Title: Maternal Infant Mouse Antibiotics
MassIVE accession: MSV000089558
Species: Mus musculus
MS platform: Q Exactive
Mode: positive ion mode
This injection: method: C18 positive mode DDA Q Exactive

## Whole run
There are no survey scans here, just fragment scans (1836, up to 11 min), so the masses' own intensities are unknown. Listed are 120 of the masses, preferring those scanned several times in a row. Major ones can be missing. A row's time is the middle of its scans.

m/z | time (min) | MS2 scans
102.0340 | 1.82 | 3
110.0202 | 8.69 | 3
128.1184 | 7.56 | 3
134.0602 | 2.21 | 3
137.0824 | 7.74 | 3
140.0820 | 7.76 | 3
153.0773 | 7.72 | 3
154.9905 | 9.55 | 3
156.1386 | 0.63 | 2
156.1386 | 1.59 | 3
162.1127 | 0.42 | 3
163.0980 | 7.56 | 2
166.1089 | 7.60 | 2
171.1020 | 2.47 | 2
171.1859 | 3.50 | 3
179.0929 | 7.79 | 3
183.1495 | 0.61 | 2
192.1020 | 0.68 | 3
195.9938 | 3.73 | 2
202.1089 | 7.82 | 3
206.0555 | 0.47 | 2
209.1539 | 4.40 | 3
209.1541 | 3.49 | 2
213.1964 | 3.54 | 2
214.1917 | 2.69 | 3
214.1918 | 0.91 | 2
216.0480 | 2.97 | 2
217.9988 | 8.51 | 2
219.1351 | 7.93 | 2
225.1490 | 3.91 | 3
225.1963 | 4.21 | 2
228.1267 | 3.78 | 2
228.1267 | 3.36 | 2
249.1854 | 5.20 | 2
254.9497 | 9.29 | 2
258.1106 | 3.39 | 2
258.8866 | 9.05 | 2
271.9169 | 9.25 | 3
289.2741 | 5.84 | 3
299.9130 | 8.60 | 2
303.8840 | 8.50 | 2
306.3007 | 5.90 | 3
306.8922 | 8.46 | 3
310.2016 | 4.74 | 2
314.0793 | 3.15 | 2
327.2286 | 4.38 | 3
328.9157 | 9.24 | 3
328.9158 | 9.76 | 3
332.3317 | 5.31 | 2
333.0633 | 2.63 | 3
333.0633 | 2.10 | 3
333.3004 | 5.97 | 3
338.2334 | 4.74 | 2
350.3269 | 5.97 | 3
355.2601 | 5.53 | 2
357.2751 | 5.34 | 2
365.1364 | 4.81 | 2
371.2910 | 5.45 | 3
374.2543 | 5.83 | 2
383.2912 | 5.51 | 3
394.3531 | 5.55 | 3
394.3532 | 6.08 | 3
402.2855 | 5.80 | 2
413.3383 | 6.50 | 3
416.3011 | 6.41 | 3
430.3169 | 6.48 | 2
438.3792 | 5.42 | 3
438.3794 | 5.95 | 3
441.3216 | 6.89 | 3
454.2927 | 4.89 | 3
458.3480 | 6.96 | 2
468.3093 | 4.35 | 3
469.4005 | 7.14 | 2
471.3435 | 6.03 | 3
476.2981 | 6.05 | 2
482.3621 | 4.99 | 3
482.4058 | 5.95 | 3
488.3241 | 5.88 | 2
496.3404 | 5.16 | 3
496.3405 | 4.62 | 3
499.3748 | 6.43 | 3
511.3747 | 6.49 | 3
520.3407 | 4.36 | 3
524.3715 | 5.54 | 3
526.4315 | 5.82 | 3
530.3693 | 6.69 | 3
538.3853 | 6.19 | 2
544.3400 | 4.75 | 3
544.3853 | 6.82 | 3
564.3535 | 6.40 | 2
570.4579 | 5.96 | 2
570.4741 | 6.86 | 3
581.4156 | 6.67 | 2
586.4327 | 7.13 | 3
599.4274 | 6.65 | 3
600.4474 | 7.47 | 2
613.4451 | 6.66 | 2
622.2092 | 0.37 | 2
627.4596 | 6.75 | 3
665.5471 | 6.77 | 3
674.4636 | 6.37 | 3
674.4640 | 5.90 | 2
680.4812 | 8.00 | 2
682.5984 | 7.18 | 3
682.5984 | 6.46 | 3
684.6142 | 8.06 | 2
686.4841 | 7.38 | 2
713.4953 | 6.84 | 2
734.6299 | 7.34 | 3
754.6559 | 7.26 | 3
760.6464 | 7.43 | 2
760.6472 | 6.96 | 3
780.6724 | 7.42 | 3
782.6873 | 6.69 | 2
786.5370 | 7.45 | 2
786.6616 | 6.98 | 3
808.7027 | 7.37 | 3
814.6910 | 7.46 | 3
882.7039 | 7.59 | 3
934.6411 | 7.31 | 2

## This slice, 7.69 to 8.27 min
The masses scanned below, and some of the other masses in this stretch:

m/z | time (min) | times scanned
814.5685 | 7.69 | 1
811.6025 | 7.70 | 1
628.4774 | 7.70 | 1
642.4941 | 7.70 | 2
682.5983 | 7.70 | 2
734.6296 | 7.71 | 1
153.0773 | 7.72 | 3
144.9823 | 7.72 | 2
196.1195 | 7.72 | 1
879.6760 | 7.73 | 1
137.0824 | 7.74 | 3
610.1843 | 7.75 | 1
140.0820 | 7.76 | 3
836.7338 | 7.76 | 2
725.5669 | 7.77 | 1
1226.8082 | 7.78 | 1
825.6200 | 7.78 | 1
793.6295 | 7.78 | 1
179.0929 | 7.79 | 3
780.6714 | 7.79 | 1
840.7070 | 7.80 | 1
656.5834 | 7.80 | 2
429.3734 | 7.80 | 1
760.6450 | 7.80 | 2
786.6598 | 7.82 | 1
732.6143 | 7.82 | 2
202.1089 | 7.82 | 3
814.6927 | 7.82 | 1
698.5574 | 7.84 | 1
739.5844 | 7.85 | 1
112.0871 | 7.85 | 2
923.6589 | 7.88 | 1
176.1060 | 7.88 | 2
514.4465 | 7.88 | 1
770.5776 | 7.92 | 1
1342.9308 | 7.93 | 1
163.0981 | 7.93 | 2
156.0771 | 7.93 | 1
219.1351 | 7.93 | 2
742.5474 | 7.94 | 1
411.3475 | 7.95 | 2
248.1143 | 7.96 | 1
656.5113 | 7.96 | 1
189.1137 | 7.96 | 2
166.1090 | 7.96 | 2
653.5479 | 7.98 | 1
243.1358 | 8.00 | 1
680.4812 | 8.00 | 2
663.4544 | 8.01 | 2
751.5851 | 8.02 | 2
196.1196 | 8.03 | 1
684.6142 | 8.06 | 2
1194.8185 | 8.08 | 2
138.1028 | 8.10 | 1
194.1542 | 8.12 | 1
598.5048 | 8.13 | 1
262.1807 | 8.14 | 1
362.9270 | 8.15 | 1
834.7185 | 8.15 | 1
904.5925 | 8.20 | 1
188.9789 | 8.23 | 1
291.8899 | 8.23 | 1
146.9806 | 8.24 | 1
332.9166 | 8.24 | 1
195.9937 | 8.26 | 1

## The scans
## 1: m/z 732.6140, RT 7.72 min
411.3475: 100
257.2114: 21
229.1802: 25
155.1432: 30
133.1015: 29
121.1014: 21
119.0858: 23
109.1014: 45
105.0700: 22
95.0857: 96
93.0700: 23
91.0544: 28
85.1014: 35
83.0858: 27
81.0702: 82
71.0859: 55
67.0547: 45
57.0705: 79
C45H82NO6+; most likely C45H78O6 as [M+NH4]+. No structure assigned. Estimated probability 0.98. Class: Glycerolipids.
Fragment ions: 411.3475 = C25H47O4+; 257.2114 = C15H29O3+; 229.1802 = C13H25O3+; 155.1432 = C10H19O+; 133.1015 = C10H13+; 121.1014 = C9H13+; 119.0858 = C9H11+; 109.1014 = C8H13+; 105.0700 = C8H9+; 95.0857 = C7H11+; 93.0700 = C7H9+; 91.0544 = C7H7+; 85.1014 = C6H13+; 83.0858 = C6H11+; 81.0702 = C6H9+; 71.0859 = C5H11+; 67.0547 = C5H7+; 57.0705 = C4H9+

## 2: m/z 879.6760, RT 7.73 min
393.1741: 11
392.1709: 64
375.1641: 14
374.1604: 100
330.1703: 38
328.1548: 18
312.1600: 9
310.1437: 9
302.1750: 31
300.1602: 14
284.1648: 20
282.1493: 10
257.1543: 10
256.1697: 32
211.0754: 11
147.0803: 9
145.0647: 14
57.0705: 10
Small ions: 147.0803 C10H11O+, 145.0647 C10H9O+, 57.0705 C4H9+.

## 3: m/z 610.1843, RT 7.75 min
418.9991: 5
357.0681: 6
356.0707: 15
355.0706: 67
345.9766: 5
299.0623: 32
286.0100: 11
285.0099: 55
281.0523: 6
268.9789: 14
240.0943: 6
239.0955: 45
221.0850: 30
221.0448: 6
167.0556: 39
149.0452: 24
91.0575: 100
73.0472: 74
Likely siloxane background ion. Estimated probability 0.95.

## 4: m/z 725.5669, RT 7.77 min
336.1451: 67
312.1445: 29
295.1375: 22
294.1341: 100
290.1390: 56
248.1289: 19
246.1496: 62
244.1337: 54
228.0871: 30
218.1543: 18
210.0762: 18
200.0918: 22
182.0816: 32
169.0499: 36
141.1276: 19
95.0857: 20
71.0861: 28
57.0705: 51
Tentative formulas, best first: C41H77N2O8+ 0.16. Small ions: 169.0499 C8H9O4+, 141.1276 C9H17O+, 95.0857 C7H11+, 71.0861 C5H11+, 57.0705 C4H9+.

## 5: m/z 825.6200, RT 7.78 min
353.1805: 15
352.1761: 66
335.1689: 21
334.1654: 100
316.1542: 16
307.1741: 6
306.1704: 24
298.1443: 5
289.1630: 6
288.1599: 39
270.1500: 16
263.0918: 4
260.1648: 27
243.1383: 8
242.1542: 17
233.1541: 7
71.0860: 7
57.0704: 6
Small ions: 71.0860 C5H11+, 57.0704 C4H9+.

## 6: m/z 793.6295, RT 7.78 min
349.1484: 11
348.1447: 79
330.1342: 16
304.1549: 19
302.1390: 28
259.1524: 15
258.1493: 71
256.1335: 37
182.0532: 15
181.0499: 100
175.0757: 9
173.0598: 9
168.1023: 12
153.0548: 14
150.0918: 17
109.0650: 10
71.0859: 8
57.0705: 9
Tentative composition C49H86NaO6+. This ion alone may not settle the call. Much of the strong signal is not assigned to this ion.

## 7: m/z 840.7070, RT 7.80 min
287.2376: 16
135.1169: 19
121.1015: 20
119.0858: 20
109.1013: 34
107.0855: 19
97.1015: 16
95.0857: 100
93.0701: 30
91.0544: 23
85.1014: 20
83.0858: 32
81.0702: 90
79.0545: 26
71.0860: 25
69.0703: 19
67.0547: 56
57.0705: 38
C53H94NO6+; most likely C53H90O6 as [M+NH4]+. No structure assigned. Estimated probability 0.90. Class: Glycerolipids.
Fragment ions: 287.2376 = C20H31O+; 135.1169 = C10H15+; 121.1015 = C9H13+; 119.0858 = C9H11+; 109.1013 = C8H13+; 107.0855 = C8H11+; 97.1015 = C7H13+; 95.0857 = C7H11+; 93.0701 = C7H9+; 91.0544 = C7H7+; 85.1014 = C6H13+; 83.0858 = C6H11+; 81.0702 = C6H9+; 79.0545 = C6H7+; 71.0860 = C5H11+; 69.0703 = C5H9+; 67.0547 = C5H7+; 57.0705 = C4H9+

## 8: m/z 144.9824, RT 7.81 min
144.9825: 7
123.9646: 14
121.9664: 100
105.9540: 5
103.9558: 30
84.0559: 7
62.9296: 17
Likely inorganic or metal-containing ion. Estimated probability 0.80.

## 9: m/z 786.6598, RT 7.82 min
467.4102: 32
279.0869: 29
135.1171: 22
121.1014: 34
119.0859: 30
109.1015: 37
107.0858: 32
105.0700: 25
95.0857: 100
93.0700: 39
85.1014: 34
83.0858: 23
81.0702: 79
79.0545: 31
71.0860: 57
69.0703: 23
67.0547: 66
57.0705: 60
C49H88NO6+; most likely C49H84O6 as [M+NH4]+. No structure assigned. Estimated probability 0.86. Class: Glycerolipids.
Fragment ions: 467.4102 = C29H55O4+; 279.0869 = C14H15O6+; 135.1171 = C10H15+; 121.1014 = C9H13+; 119.0859 = C9H11+; 109.1015 = C8H13+; 107.0858 = C8H11+; 105.0700 = C8H9+; 95.0857 = C7H11+; 93.0700 = C7H9+; 85.1014 = C6H13+; 83.0858 = C6H11+; 81.0702 = C6H9+; 79.0545 = C6H7+; 71.0860 = C5H11+; 69.0703 = C5H9+; 67.0547 = C5H7+; 57.0705 = C4H9+

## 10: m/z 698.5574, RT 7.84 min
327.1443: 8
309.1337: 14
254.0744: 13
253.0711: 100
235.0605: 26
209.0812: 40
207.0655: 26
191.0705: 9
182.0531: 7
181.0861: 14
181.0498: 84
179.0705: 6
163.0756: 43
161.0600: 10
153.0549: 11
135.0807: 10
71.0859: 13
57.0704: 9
Tentative composition C40H76NO8+. This ion alone may not settle the call. Estimated probability 0.73.
Fragment ions: 327.1443 = C16H23O7+; 309.1337 = C16H21O6+; 253.0711 = C12H13O6+; 235.0605 = C12H11O5+; 209.0812 = C11H13O4+; 207.0655 = C11H11O4+; 191.0705 = C11H11O3+; 181.0861 = C10H13O3+; 181.0498 = C9H9O4+; 179.0705 = C10H11O3+; 163.0756 = C10H11O2+; 161.0600 = C10H9O2+; 153.0549 = C8H9O3+; 135.0807 = C9H11O+; 71.0859 = C5H11+; 57.0704 = C4H9+

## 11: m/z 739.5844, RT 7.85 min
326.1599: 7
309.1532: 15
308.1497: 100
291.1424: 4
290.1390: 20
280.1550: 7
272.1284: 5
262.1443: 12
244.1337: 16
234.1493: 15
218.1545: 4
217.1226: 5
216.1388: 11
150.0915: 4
Tentative composition C45H80NaO6+. This ion alone may not settle the call. Much of the strong signal is not assigned to this ion.

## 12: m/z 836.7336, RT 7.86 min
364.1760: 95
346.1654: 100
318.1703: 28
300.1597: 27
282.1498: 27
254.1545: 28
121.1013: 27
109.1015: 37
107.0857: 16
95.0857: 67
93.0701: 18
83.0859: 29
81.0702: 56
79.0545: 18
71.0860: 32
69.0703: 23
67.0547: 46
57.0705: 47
Tentative composition C51H98NO7+. This scan alone may not settle the call. Estimated probability 0.72.
Fragment ions: 318.1703 = C18H24NO4+; 300.1597 = C18H22NO3+; 282.1498 = C18H20NO2+; 254.1545 = C17H20NO+; 121.1013 = C9H13+; 109.1015 = C8H13+; 107.0857 = C8H11+; 95.0857 = C7H11+; 93.0701 = C7H9+; 83.0859 = C6H11+; 81.0702 = C6H9+; 79.0545 = C6H7+; 71.0860 = C5H11+; 69.0703 = C5H9+; 67.0547 = C5H7+; 57.0705 = C4H9+

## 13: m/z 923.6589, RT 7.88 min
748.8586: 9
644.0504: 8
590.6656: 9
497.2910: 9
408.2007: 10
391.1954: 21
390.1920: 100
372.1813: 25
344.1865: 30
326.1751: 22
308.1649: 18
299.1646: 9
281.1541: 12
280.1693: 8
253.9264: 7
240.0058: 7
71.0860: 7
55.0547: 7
Small ions: 71.0860 C5H11+, 55.0547 C4H7+.

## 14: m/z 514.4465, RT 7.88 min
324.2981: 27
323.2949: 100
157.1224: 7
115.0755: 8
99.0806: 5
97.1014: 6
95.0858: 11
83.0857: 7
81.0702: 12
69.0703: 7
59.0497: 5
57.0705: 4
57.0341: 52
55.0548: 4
Tentative formulas, best first: C30H60NO5+ 0.66. Under C30H60NO5+: peaks explained: 323.2949 C21H39O2+, 157.1224 C9H17O2+, 115.0755 C6H11O2+, 99.0806 C6H11O+, 97.1014 C7H13+, 95.0858 C7H11+, 83.0857 C6H11+, 81.0702 C6H9+, 69.0703 C5H9+, 59.0497 C3H7O+, 57.0705 C4H9+, 57.0341 C3H5O+, 55.0548 C4H7+.

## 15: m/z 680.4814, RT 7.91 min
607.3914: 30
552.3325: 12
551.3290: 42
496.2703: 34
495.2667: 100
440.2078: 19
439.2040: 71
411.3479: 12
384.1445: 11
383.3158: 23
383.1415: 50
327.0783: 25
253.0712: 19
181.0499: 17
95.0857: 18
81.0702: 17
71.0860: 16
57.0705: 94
Tentatively Tris(2,4-di-tert-butylphenyl)phosphate, CC(C)(C)c1ccc(OP(=O)(Oc2ccc(C(C)(C)C)cc2C(C)(C)C)Oc2ccc(C(C)(C)C)cc2C(C)(C)C)c(C(C)(C)C)c1 (C42H63O4P, [M+NH4]+). Estimated probability 0.60. Class: Organic phosphoric acids and derivatives.
Chance of each structure for C42H63O4P [M+NH4]+: Tris(2,4-di-tert-butylphenyl)phosphate, CC(C)(C)c1ccc(OP(=O)(Oc2ccc(C(C)(C)C)cc2C(C)(C)C)Oc2ccc(C(C)(C)C)cc2C(C)(C)C)c(C(C)(C)C)c1 0.60; tris(3,5-ditert-butylphenyl) phosphate, CC(C)(C)c1cc(OP(=O)(Oc2cc(C(C)(C)C)cc(C(C)(C)C)c2)Oc2cc(C(C)(C)C)cc(C(C)(C)C)c2)cc(C(C)(C)C)c1 0.06; other 0.34
Fragment ions: 607.3914 = C38H56O4P+; 551.3290 = C34H48O4P+; 495.2667 = C30H40O4P+; 439.2040 = C26H32O4P+; 383.1415 = C22H24O4P+; 327.0783 = C18H16O4P+; 95.0857 = C7H11+; 81.0702 = C6H9+; 71.0860 = C5H11+; 57.0705 = C4H9+

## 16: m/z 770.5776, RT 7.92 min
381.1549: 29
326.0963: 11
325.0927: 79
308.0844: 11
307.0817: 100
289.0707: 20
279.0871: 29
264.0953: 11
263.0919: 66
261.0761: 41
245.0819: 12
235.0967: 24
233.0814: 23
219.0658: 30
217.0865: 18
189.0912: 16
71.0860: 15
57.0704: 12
Small ions: 71.0860 C5H11+, 57.0704 C4H9+.

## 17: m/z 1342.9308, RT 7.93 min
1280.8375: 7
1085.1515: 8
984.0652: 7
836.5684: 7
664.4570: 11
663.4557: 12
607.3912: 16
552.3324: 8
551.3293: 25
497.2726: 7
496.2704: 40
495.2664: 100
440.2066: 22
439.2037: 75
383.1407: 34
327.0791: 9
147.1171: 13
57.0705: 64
Elutes with scan 15, and together they fit one molecule, C42H63O4P, as [M+NH4]+ there and [2M+NH4]+ here. Likely Tris(2,4-di-tert-butylphenyl)phosphate, CC(C)(C)c1ccc(OP(=O)(Oc2ccc(C(C)(C)C)cc2C(C)(C)C)Oc2ccc(C(C)(C)C)cc2C(C)(C)C)c(C(C)(C)C)c1 (C42H63O4P, [2M+NH4]+). Estimated probability 0.77. Class: Organic phosphoric acids and derivatives. This ion alone may not settle the call.
Fragment ions: 495.2664 = C30H40O4P+; 439.2037 = C26H32O4P+; 383.1407 = C22H24O4P+; 327.0791 = C18H16O4P+; 147.1171 = C11H15+; 57.0705 = C4H9+ from *C(C)(C)C

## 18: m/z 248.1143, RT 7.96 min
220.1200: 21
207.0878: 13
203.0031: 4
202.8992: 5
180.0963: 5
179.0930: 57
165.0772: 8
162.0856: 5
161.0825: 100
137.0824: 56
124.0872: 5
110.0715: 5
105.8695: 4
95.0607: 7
Tentative composition C11H14N5O2+. Estimated probability 0.61.
Fragment ions: 220.1200 = C10H14N5O+; 207.0878 = C9H11N4O2+; 179.0930 = C8H11N4O+; 165.0772 = C7H9N4O+; 161.0825 = C8H9N4+; 137.0824 = C6H9N4+; 124.0872 = C6H10N3+; 110.0715 = C5H8N3+; 95.0607 = C5H7N2+

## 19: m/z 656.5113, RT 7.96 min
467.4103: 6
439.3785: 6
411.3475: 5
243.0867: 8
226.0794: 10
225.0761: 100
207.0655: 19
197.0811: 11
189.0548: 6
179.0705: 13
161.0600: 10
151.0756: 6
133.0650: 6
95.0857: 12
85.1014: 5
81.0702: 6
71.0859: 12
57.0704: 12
C37H70NO8+; most likely C37H66O8 as [M+NH4]+. No structure assigned. Estimated probability 0.80. Class: Carboxylic acids and derivatives.
Fragment ions: 467.4103 = C29H55O4+; 439.3785 = C27H51O4+; 411.3475 = C25H47O4+; 243.0867 = C11H15O6+; 225.0761 = C11H13O5+; 207.0655 = C11H11O4+; 197.0811 = C10H13O4+; 189.0548 = C11H9O3+; 179.0705 = C10H11O3+; 161.0600 = C10H9O2+; 151.0756 = C9H11O2+; 133.0650 = C9H9O+; 95.0857 = C7H11+; 85.1014 = C6H13+; 81.0702 = C6H9+; 71.0859 = C5H11+; 57.0704 = C4H9+

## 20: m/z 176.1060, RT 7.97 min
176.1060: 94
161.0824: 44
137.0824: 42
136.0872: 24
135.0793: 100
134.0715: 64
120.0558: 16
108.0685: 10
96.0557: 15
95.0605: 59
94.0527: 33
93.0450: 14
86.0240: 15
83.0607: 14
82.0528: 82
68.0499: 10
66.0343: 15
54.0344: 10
Small ions: 161.0824 C8H9N4+, 137.0824 C6H9N4+, 136.0872 C7H10N3+, 134.0715 C7H8N3+, 120.0558 C6H6N3+, 68.0499 C4H6N+, 66.0343 C4H4N+, 54.0344 C3H4N+.

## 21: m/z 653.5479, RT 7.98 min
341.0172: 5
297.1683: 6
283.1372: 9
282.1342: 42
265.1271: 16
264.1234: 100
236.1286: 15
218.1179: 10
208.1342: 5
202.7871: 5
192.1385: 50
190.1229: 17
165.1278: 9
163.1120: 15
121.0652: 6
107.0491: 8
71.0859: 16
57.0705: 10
Tentative formulas, best first: C38H73N2O6+ 0.48. Small ions: 165.1278 C11H17O+, 163.1120 C11H15O+, 121.0652 C8H9O+, 107.0491 C7H7O+, 71.0859 C5H11+, 57.0705 C4H9+.

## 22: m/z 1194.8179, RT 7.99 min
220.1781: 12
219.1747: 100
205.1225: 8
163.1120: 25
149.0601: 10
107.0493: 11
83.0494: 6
[M+NH4]+ of C73H108O12; a weak lead is Antioxidant 1010, CC(C)(C)c1cc(CCC(=O)OCC(COC(=O)CCc2cc(C(C)(C)C)c(O)c(C(C)(C)C)c2)(COC(=O)CCc2cc(C(C)(C)C)c(O)c(C(C)(C)C)c2)COC(=O)CCc2cc(C(C)(C)C)c(O)c(C(C)(C)C)c2)cc(C(C)(C)C)c1O or something close to it. Estimated probability 0.68.
Chance of each structure for C73H108O12 [M+NH4]+: Antioxidant 1010, CC(C)(C)c1cc(CCC(=O)OCC(COC(=O)CCc2cc(C(C)(C)C)c(O)c(C(C)(C)C)c2)(COC(=O)CCc2cc(C(C)(C)C)c(O)c(C(C)(C)C)c2)COC(=O)CCc2cc(C(C)(C)C)c(O)c(C(C)(C)C)c2)cc(C(C)(C)C)c1O 0.46; other 0.54
Fragment ions: 219.1747 = C15H23O+; 205.1225 = C13H17O2+; 163.1120 = C11H15O+; 149.0601 = C9H9O2+; 107.0493 = C7H7O+; 83.0494 = C5H7O+

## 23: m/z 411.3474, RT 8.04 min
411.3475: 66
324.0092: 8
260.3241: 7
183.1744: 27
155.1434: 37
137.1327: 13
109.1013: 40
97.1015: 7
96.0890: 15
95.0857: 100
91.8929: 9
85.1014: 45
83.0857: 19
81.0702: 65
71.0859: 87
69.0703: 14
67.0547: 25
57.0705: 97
Tentative composition C25H47O4+.
Fragment ions: 411.3475 = C25H47O4+ (precursor); 183.1744 = C12H23O+; 155.1434 = C10H19O+; 137.1327 = C10H17+; 109.1013 = C8H13+; 97.1015 = C7H13+; 95.0857 = C7H11+; 85.1014 = C6H13+; 83.0857 = C6H11+; 81.0702 = C6H9+; 71.0859 = C5H11+; 69.0703 = C5H9+; 67.0547 = C5H7+; 57.0705 = C4H9+

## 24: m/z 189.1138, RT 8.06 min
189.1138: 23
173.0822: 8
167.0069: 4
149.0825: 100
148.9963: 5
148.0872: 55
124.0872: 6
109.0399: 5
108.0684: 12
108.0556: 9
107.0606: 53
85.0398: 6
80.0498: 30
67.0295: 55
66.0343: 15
The ion is C10H13N4+. This scan alone may not settle the call. Estimated probability 0.95.
Fragment ions: 189.1138 = C10H13N4+ (precursor); 173.0822 = C9H9N4+; 149.0825 = C7H9N4+; 148.0872 = C8H10N3+; 124.0872 = C6H10N3+; 108.0684 = C6H8N2+•; 108.0556 = C5H6N3+; 107.0606 = C6H7N2+; 80.0498 = C5H6N+; 67.0295 = C3H3N2+; 66.0343 = C4H4N+

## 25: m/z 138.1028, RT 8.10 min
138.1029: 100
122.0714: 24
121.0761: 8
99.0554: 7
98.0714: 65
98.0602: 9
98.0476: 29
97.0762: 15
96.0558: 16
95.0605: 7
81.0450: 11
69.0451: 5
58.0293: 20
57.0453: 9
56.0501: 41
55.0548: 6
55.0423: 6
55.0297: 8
C7H12N3+; most likely C7H11N3 as [M+H]+. No structure assigned. Estimated probability 0.81.
Fragment ions: 138.1029 = C7H12N3+ (precursor); 122.0714 = C6H8N3+; 121.0761 = C7H9N2+; 98.0714 = C4H8N3+; 97.0762 = C5H9N2+; 96.0558 = C4H6N3+; 95.0605 = C5H7N2+; 81.0450 = C4H5N2+; 69.0451 = C3H5N2+; 57.0453 = C2H5N2+; 56.0501 = C3H6N+; 55.0548 = C4H7+; 55.0297 = C2H3N2+

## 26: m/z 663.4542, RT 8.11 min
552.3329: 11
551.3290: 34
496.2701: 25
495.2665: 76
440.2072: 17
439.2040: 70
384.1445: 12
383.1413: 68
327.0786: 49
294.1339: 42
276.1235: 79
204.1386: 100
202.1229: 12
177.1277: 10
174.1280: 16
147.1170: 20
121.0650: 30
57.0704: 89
Appears at about the same time as scan 15, and together they fit one molecule, C42H63O4P, as [M+NH4]+ there and [M+H]+ here. So this ion is probably C42H64O4P+.
Chance of each structure for C42H63O4P [M+H]+: Tris(2,4-di-tert-butylphenyl)phosphate, CC(C)(C)c1ccc(OP(=O)(Oc2ccc(C(C)(C)C)cc2C(C)(C)C)Oc2ccc(C(C)(C)C)cc2C(C)(C)C)c(C(C)(C)C)c1 0.10; other 0.90
Fragment ions: 551.3290 = C34H48O4P+; 495.2665 = C30H40O4P+; 439.2040 = C26H32O4P+; 383.1413 = C22H24O4P+; 327.0786 = C18H16O4P+; 177.1277 = C12H17O+; 147.1170 = C11H15+; 121.0650 = C8H9O+; 57.0704 = C4H9+

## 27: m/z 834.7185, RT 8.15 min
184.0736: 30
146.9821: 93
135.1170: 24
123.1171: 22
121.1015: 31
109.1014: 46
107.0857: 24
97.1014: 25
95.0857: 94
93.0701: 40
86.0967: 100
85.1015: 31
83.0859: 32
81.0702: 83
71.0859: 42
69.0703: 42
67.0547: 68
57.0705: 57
The ion is C51H96NO7+. Estimated probability 0.96. Class: Glycerolipids.
Fragment ions: 135.1170 = C10H15+; 123.1171 = C9H15+; 121.1015 = C9H13+; 109.1014 = C8H13+; 107.0857 = C8H11+; 97.1014 = C7H13+; 95.0857 = C7H11+; 93.0701 = C7H9+; 85.1015 = C6H13+; 83.0859 = C6H11+; 81.0702 = C6H9+; 71.0859 = C5H11+; 69.0703 = C5H9+; 67.0547 = C5H7+; 57.0705 = C4H9+

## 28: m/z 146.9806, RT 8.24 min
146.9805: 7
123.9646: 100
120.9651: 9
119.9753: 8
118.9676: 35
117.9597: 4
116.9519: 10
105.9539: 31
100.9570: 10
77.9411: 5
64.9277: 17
Likely inorganic or metal-containing ion. Estimated probability 0.80.

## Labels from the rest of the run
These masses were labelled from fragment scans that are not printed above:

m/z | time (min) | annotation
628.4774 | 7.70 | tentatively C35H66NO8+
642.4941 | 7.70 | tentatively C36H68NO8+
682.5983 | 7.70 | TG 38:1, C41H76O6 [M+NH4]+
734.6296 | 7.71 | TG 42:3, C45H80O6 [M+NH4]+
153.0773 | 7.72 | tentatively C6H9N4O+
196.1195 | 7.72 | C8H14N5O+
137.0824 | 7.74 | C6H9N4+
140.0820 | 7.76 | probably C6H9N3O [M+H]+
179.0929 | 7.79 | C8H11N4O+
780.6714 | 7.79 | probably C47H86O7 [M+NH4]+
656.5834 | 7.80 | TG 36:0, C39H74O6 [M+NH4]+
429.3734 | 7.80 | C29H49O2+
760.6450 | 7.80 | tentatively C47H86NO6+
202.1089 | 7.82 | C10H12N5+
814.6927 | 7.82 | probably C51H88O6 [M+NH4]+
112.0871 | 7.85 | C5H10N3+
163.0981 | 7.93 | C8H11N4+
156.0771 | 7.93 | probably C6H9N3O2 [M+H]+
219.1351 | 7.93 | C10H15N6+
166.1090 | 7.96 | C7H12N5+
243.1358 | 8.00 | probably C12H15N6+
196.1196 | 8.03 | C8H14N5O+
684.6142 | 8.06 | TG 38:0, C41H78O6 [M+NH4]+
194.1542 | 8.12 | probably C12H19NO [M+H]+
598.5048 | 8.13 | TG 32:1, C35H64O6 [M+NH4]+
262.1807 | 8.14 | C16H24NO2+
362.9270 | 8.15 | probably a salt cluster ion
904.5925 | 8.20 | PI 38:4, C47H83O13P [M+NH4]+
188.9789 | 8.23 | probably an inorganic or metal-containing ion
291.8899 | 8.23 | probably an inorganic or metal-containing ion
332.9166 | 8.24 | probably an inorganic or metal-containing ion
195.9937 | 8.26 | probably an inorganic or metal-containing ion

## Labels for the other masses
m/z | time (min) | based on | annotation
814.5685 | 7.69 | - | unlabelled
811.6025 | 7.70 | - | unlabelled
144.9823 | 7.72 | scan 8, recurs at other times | probably an inorganic or metal-containing ion (perhaps background, or a peak's tail)
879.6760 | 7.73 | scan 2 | unlabelled
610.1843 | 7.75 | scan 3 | probably a siloxane background ion
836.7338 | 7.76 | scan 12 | tentatively C51H98NO7+
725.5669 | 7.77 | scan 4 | unlabelled
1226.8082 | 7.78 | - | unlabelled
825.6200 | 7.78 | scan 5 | unlabelled
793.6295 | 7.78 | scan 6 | tentatively C49H86NaO6+ (the spectrum may be mixed)
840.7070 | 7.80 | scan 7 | probably C53H90O6 [M+NH4]+
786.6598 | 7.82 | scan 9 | probably C49H84O6 [M+NH4]+
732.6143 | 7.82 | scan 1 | probably C45H78O6 [M+NH4]+
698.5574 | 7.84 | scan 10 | tentatively C40H76NO8+
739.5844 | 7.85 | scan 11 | tentatively C45H80NaO6+ (the spectrum may be mixed)
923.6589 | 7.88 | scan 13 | unlabelled
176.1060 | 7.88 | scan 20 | unlabelled
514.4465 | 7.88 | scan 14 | unlabelled
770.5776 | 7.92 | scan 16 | unlabelled
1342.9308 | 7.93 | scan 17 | likely Tris(2,4-di-tert-butylphenyl)phosphate, C42H63O4P [2M+NH4]+, usually a lab contaminant
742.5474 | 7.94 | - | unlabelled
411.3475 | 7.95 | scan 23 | tentatively C25H47O4+
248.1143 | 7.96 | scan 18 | tentatively C11H14N5O2+
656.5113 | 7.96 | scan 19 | probably C37H66O8 [M+NH4]+
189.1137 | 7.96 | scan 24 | probably C10H13N4+
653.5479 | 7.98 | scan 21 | unlabelled
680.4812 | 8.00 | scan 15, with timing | probably [M+NH4]+ of the molecule that gives 1342.9308 (likely Tris(2,4-di-tert-butylphenyl)phosphate), usually a lab contaminant
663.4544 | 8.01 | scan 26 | probably C42H63O4P [M+H]+
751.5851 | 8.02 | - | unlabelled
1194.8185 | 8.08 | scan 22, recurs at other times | tentatively Antioxidant 1010 or an isomer, C73H108O12 [M+NH4]+, usually a lab contaminant (perhaps background, or a peak's tail)
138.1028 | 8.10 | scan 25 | probably C7H11N3 [M+H]+
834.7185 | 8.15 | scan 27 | C51H96NO7+
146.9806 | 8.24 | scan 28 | probably an inorganic or metal-containing ion

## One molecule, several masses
- At 7.93 min, 2 masses probably come from one molecule, likely Tris(2,4-di-tert-butylphenyl)phosphate (C42H63O4P), usually a lab contaminant: 1342.9308 [2M+NH4]+ and 680.4812 [M+NH4]+.